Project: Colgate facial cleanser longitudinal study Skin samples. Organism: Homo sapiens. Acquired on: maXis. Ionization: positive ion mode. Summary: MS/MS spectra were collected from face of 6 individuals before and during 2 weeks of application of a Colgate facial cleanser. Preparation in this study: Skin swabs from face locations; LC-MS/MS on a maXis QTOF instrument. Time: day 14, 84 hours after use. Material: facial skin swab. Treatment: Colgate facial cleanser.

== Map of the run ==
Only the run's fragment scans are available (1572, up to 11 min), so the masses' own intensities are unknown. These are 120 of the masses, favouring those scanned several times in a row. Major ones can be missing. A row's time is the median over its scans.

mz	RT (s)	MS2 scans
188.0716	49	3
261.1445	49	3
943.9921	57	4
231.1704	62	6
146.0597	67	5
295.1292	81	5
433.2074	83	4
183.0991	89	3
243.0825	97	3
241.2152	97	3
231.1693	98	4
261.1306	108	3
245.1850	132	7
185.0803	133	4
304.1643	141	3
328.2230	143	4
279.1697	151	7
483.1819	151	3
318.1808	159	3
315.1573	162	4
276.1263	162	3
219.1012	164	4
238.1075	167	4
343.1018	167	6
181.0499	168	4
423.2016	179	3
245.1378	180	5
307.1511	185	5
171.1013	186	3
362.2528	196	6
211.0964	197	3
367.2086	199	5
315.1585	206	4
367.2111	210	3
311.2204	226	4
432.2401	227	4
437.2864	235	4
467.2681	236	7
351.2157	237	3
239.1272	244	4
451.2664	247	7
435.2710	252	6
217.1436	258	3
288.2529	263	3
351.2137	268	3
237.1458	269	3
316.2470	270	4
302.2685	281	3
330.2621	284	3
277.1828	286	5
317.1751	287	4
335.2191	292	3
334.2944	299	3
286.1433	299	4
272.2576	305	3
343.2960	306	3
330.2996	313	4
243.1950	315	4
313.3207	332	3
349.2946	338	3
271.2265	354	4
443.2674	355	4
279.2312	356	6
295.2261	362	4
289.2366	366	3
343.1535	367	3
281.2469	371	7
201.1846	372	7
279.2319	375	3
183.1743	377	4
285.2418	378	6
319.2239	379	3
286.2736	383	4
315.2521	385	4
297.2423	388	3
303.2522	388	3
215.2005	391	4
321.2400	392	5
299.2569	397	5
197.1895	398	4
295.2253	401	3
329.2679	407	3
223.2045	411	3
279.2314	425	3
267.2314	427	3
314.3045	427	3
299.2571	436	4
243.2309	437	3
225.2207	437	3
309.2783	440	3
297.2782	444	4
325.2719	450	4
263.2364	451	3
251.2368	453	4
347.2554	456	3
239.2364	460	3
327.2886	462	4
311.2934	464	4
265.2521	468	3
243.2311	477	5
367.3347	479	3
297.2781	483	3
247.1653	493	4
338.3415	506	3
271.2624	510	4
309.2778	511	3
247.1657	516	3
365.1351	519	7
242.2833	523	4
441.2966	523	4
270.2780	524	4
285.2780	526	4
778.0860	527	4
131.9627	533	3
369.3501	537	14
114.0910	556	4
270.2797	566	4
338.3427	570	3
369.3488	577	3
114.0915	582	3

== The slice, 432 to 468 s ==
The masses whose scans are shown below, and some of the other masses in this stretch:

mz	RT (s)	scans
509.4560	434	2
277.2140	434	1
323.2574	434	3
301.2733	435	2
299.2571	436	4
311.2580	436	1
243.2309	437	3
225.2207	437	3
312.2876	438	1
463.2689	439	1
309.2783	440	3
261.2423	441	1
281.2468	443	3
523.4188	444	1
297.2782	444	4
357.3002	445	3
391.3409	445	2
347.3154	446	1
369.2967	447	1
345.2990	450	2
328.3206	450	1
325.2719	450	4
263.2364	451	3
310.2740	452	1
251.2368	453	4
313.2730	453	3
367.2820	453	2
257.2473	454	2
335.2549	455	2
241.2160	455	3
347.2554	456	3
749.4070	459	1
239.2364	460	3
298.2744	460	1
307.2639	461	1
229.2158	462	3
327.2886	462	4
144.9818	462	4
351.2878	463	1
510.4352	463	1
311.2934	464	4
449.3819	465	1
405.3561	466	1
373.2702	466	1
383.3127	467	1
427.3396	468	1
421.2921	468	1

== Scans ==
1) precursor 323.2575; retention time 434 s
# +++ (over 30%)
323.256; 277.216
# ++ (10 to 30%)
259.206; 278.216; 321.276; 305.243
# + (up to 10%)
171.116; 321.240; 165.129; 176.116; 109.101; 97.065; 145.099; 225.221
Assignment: C20H35O3+; most likely C20H34O3 as [M+H]+. No structure assigned. Likely class: Fatty Acyls.
Fragment ions: 323.256: C20H35O3+ (precursor); 277.216: C18H29O2+ (loss of C2H6O); 259.206: C18H27O+; 225.221: C15H29O+ (loss of C5H6O2); 171.116: C13H15+; 165.129: C11H17O+; 109.101: C8H13+; 97.065: C6H9O+

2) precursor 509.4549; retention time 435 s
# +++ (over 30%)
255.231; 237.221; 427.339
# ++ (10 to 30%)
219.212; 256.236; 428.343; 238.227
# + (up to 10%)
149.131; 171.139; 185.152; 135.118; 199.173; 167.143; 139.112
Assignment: Ion formula C32H61O4+; adduct and structure open.
Fragment ions: 255.231: C16H31O2+; 237.221: C16H29O+; 219.212: C16H27+; 185.152: C11H21O2+; 171.139: C10H19O2+; 167.143: C11H19O+; 149.131: C11H17+; 135.118: C10H15+

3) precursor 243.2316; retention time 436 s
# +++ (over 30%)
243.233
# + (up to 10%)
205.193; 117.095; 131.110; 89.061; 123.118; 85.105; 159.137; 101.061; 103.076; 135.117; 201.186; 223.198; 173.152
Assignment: Ion formula C15H31O2+; adduct and structure open.

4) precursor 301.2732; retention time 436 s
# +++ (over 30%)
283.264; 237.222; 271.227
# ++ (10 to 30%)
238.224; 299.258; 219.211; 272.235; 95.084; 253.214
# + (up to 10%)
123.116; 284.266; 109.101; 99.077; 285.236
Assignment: C18H37O3+; most likely C18H36O3 as [M+H]+. No structure assigned. Likely class: Fatty Acyls.
Fragment ions: 283.264: C18H35O2+ (loss of H2O); 271.227: C16H31O3+ (loss of C2H6); 237.222: C16H29O+; 219.211: C16H27+; 123.116: C9H15+; 109.101: C8H13+
Structure candidates for C18H36O3 [M+H]+, most likely first: 6% ethyl 16-hydroxyhexadecanoate, CCOC(=O)CCCCCCCCCCCCCCCO; 5% ethyl 3-hydroxyhexadecanoate, CCCCCCCCCCCCCC(O)CC(=O)OCC; 89% other

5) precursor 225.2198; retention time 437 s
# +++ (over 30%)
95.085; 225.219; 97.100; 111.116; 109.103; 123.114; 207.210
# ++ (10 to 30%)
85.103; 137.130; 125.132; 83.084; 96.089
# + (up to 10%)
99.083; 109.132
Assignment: Precursor loses H2O to 207.210. Candidate ion formulas, none certain: C15H29O+ 0.92. Assuming C15H29O+: fragments: 207.210 C15H27+, 125.132 C9H17+, 111.116 C8H15+, 97.100 C7H13+, 95.085 C7H11+, 83.084 C6H11+. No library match.

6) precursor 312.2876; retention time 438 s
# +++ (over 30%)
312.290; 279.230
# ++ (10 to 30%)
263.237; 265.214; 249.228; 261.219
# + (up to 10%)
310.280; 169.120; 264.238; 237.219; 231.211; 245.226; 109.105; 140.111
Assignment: Tentative composition C19H38NO2+. This scan alone may not settle the call.

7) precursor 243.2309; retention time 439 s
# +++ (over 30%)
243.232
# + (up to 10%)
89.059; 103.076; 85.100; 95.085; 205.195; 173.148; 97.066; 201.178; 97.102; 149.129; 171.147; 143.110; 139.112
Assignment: Ion formula C15H31O2+; adduct and structure open.

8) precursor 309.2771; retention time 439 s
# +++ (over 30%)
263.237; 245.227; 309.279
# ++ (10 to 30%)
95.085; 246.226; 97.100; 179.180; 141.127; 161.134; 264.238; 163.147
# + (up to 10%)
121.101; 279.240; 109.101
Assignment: C20H37O2+; most likely C20H36O2 as [M+H]+. No structure assigned. Likely class: Fatty Acyls.
Fragment ions: 309.279: C20H37O2+ (precursor); 263.237: C18H31O+ (loss of C2H6O); 245.227: C18H29+; 179.180: C13H23+; 163.147: C12H19+; 141.127: C9H17O+; 121.101: C9H13+; 109.101: C8H13+; 97.100: C7H13+; 95.085: C7H11+

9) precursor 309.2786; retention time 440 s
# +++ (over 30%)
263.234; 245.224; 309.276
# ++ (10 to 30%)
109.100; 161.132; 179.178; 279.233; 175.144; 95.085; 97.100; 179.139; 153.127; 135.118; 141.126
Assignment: Ion formula C20H37O2+; adduct and structure open. This scan alone may not settle the call.

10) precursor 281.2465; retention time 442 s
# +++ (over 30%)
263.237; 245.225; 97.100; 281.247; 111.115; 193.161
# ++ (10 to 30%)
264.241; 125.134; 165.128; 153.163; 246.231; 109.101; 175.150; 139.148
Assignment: Ion formula C18H33O2+; adduct and structure open. Likely class: Fatty Acyls.
Fragment ions: 281.247: C18H33O2+ (precursor); 263.237: C18H31O+ (loss of H2O); 245.225: C18H29+ (loss of 2 H2O); 165.128: C11H17O+; 153.163: C11H21+; 139.148: C10H19+; 109.101: C8H13+; 97.100: C7H13+

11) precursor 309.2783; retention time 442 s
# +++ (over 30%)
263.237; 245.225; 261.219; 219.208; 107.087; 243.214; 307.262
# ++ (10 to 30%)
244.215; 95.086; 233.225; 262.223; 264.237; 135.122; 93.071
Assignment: Precursor loses C2H6O to 263.237. Candidate ion formulas, none certain: C20H37O2+ 0.67. Top candidate: [M+H]+ of C20H36O2. Assuming C20H37O2+: fragment formulas: 263.237 C18H31O+, 261.219 C18H29O+, 245.225 C18H29+, 233.225 C17H29+, 95.086 C7H11+, 93.071 C7H9+. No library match.

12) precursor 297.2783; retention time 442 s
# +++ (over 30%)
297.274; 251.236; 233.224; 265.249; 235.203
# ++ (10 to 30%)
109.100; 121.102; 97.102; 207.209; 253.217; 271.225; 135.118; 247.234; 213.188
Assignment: Precursor loses C2H6O to 251.236. Low-mass fragments fit 97.102 C7H13+. No confident formula. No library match.

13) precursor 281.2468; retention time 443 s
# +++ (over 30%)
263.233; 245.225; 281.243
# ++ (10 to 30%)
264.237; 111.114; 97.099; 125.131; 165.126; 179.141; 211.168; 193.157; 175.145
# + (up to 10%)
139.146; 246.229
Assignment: Ion formula C18H33O2+; adduct and structure open. This scan alone may not settle the call.

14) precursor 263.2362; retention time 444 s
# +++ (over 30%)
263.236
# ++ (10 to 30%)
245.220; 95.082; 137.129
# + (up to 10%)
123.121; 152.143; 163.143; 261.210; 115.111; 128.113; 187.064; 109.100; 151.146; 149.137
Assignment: Tentative composition C18H31O+.

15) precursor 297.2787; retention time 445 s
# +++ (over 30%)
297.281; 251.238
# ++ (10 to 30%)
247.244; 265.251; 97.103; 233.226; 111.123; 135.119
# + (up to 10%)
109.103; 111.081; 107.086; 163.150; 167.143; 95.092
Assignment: C19H37O2+; most likely C19H36O2 as [M+H]+. No structure assigned. Likely class: Fatty Acyls.
Fragment ions: 297.281: C19H37O2+ (precursor); 265.251: C18H33O+ (loss of CH4O); 251.238: C17H31O+ (loss of C2H6O); 247.244: C18H31+; 233.226: C17H29+; 167.143: C11H19O+; 111.081: C7H11O+; 107.086: C8H11+

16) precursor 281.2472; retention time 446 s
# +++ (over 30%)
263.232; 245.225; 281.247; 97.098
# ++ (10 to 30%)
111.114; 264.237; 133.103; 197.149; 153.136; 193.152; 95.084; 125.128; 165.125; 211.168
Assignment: Ion formula C18H33O2+; adduct and structure open. This scan alone may not settle the call. Much of the strong signal is not assigned to this ion.

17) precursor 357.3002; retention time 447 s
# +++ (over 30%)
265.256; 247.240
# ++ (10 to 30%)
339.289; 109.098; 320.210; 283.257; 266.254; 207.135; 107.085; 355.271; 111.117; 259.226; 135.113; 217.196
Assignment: Ion formula C21H41O4+; adduct and structure open. Much of the strong signal is not assigned to this ion.

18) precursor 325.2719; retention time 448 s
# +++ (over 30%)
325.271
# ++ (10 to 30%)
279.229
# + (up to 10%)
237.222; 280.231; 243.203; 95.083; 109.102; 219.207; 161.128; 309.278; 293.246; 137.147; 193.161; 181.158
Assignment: Ion formula C20H37O3+; adduct and structure open. This scan alone may not settle the call.

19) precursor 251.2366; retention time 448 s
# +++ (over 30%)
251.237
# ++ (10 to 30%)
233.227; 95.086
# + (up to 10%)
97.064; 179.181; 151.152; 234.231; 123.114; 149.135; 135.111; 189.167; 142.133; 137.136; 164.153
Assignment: Ion formula C17H31O+; adduct and structure open. Possibly formed in the source.

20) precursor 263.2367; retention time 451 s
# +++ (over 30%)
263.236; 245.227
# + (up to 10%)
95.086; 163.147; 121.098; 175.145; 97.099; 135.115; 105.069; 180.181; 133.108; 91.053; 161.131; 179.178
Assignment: Ion formula C18H31O+; adduct and structure open.
Fragment ions: 263.236: C18H31O+ (precursor); 245.227: C18H29+ (loss of H2O); 179.178: C13H23+ (loss of C5H8O); 163.147: C12H19+; 105.069: C8H9+; 95.086: C7H11+; 91.053: C7H7+

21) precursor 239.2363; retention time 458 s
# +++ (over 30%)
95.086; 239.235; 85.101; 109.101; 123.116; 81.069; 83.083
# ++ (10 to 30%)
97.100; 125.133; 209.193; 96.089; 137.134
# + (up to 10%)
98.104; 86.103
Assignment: Ion formula C16H31O+; adduct and structure open. Likely class: Fatty Acyls.
Fragment ions: 239.235: C16H31O+ (precursor); 125.133: C9H17+; 123.116: C9H15+; 109.101: C8H13+; 97.100: C7H13+; 95.086: C7H11+; 85.101: C6H13+; 81.069: C6H9+

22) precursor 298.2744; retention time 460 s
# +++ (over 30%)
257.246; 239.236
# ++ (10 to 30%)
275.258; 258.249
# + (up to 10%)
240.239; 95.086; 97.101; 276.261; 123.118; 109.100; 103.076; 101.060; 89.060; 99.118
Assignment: Ion formula C18H36NO2+; adduct and structure open.
Fragment ions: 257.246: C16H33O2+ (loss of C2H3N); 239.236: C16H31O+ (loss of C2H5NO); 95.086: C7H11+

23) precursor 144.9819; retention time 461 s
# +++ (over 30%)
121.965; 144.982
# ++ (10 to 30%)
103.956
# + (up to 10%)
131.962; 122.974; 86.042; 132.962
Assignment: Likely inorganic or metal-containing ion.

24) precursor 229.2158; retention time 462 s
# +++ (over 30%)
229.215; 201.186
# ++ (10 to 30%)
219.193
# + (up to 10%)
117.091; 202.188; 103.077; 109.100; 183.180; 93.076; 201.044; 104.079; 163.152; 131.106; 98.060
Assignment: Tentatively Ethyl dodecanoate, CCCCCCCCCCCC(=O)OCC or a related isomer (C14H28O2, [M+H]+). Likely class: Fatty Acyls.
Fragment ions: 229.215: C14H29O2+ (precursor); 201.186: C12H25O2+ (loss of C2H4); 131.106: C7H15O2+ (loss of C7H14); 117.091: C6H13O2+; 109.100: C8H13+

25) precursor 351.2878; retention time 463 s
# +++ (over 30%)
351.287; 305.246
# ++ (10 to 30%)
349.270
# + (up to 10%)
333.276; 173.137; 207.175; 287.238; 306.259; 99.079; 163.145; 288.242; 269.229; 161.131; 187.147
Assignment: Ion formula C22H39O3+; adduct and structure open.

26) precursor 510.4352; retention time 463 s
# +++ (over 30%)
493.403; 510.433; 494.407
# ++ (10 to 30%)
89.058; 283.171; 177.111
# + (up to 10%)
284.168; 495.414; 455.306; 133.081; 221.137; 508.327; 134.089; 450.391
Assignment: Ion formula C27H60NO7+; adduct and structure open. This ion alone may not settle the call.

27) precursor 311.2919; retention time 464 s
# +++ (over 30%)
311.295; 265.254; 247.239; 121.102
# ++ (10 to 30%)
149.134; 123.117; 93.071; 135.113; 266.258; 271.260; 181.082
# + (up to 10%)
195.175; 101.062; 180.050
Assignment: C20H39O2+; most likely C20H38O2 as [M+H]+. No structure assigned.
Fragment ions: 311.295: C20H39O2+ (precursor); 265.254: C18H33O+ (loss of C2H6O); 195.175: C13H23O+; 123.117: C9H15+; 121.102: C9H13+; 93.071: C7H9+

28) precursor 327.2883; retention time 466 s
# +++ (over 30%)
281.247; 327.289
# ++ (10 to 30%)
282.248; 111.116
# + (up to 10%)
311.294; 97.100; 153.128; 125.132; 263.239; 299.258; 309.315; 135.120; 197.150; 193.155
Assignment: C20H39O3+; most likely C20H38O3 as [M+H]+. No structure assigned. This scan alone may not settle the call.
Fragment ions: 327.289: C20H39O3+ (precursor); 299.258: C18H35O3+ (loss of C2H4); 281.247: C18H33O2+ (loss of C2H6O); 263.239: C18H31O+; 153.128: C10H17O+; 125.132: C9H17+; 111.116: C8H15+

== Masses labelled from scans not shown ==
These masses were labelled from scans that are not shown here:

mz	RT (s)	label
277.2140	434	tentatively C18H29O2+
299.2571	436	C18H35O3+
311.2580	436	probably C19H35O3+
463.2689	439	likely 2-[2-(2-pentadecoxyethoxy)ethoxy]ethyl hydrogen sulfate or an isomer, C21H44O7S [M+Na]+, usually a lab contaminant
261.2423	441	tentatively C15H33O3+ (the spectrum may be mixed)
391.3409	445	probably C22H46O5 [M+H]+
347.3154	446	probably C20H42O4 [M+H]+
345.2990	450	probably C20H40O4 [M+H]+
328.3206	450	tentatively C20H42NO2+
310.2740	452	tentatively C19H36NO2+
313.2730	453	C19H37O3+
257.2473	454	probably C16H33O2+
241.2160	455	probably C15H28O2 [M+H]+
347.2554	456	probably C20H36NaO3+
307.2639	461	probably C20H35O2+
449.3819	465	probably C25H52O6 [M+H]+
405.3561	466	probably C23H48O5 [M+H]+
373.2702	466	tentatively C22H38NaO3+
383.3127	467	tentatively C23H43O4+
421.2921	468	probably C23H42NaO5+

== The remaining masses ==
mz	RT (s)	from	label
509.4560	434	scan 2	C32H61O4+
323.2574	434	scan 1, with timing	probably C20H34O3 [M+H]+, though it may just be [M+Na]+ of the molecule that gives 301.2733 (C18H36O3)
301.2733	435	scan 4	probably C18H36O3 [M+H]+
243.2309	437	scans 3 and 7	probably C15H31O2+
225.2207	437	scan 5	unknown
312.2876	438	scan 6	tentatively C19H38NO2+
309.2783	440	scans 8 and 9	probably C20H36O2 [M+H]+
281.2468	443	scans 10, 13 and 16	C18H33O2+
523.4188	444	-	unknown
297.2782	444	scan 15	probably C19H36O2 [M+H]+
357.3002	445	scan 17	probably C21H41O4+ (the spectrum may be mixed)
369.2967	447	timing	probably [M+Na]+ of the molecule that gives 347.3154 (C20H42O4)
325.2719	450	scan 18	probably C20H37O3+
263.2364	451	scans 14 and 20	tentatively C18H31O+
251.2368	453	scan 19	probably C17H31O+
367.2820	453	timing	probably [M+Na]+ of the molecule that gives 345.2990 (C20H40O4)
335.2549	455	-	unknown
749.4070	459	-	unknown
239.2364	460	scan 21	C16H31O+
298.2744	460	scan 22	C18H36NO2+
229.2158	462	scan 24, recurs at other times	tentatively Ethyl dodecanoate or an isomer, C14H28O2 [M+H]+ (perhaps background, or a peak's tail)
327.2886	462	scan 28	probably C20H38O3 [M+H]+
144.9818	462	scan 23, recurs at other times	probably an inorganic or metal-containing ion (perhaps background, or a peak's tail)
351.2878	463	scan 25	probably C22H39O3+
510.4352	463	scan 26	probably C27H60NO7+
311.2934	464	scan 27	probably C20H38O2 [M+H]+
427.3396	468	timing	probably [M+Na]+ of the molecule that gives 405.3561 (C23H48O5)

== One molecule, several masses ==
- At 446 s, 2 masses probably come from one molecule, C20H42O4: 347.3154 [M+H]+ and 369.2967 [M+Na]+.
- At 450 s, 2 masses probably come from one molecule, C20H40O4: 345.2990 [M+H]+ and 367.2820 [M+Na]+.
- At 466 s, 2 masses probably come from one molecule, C23H48O5: 405.3561 [M+H]+ and 427.3396 [M+Na]+.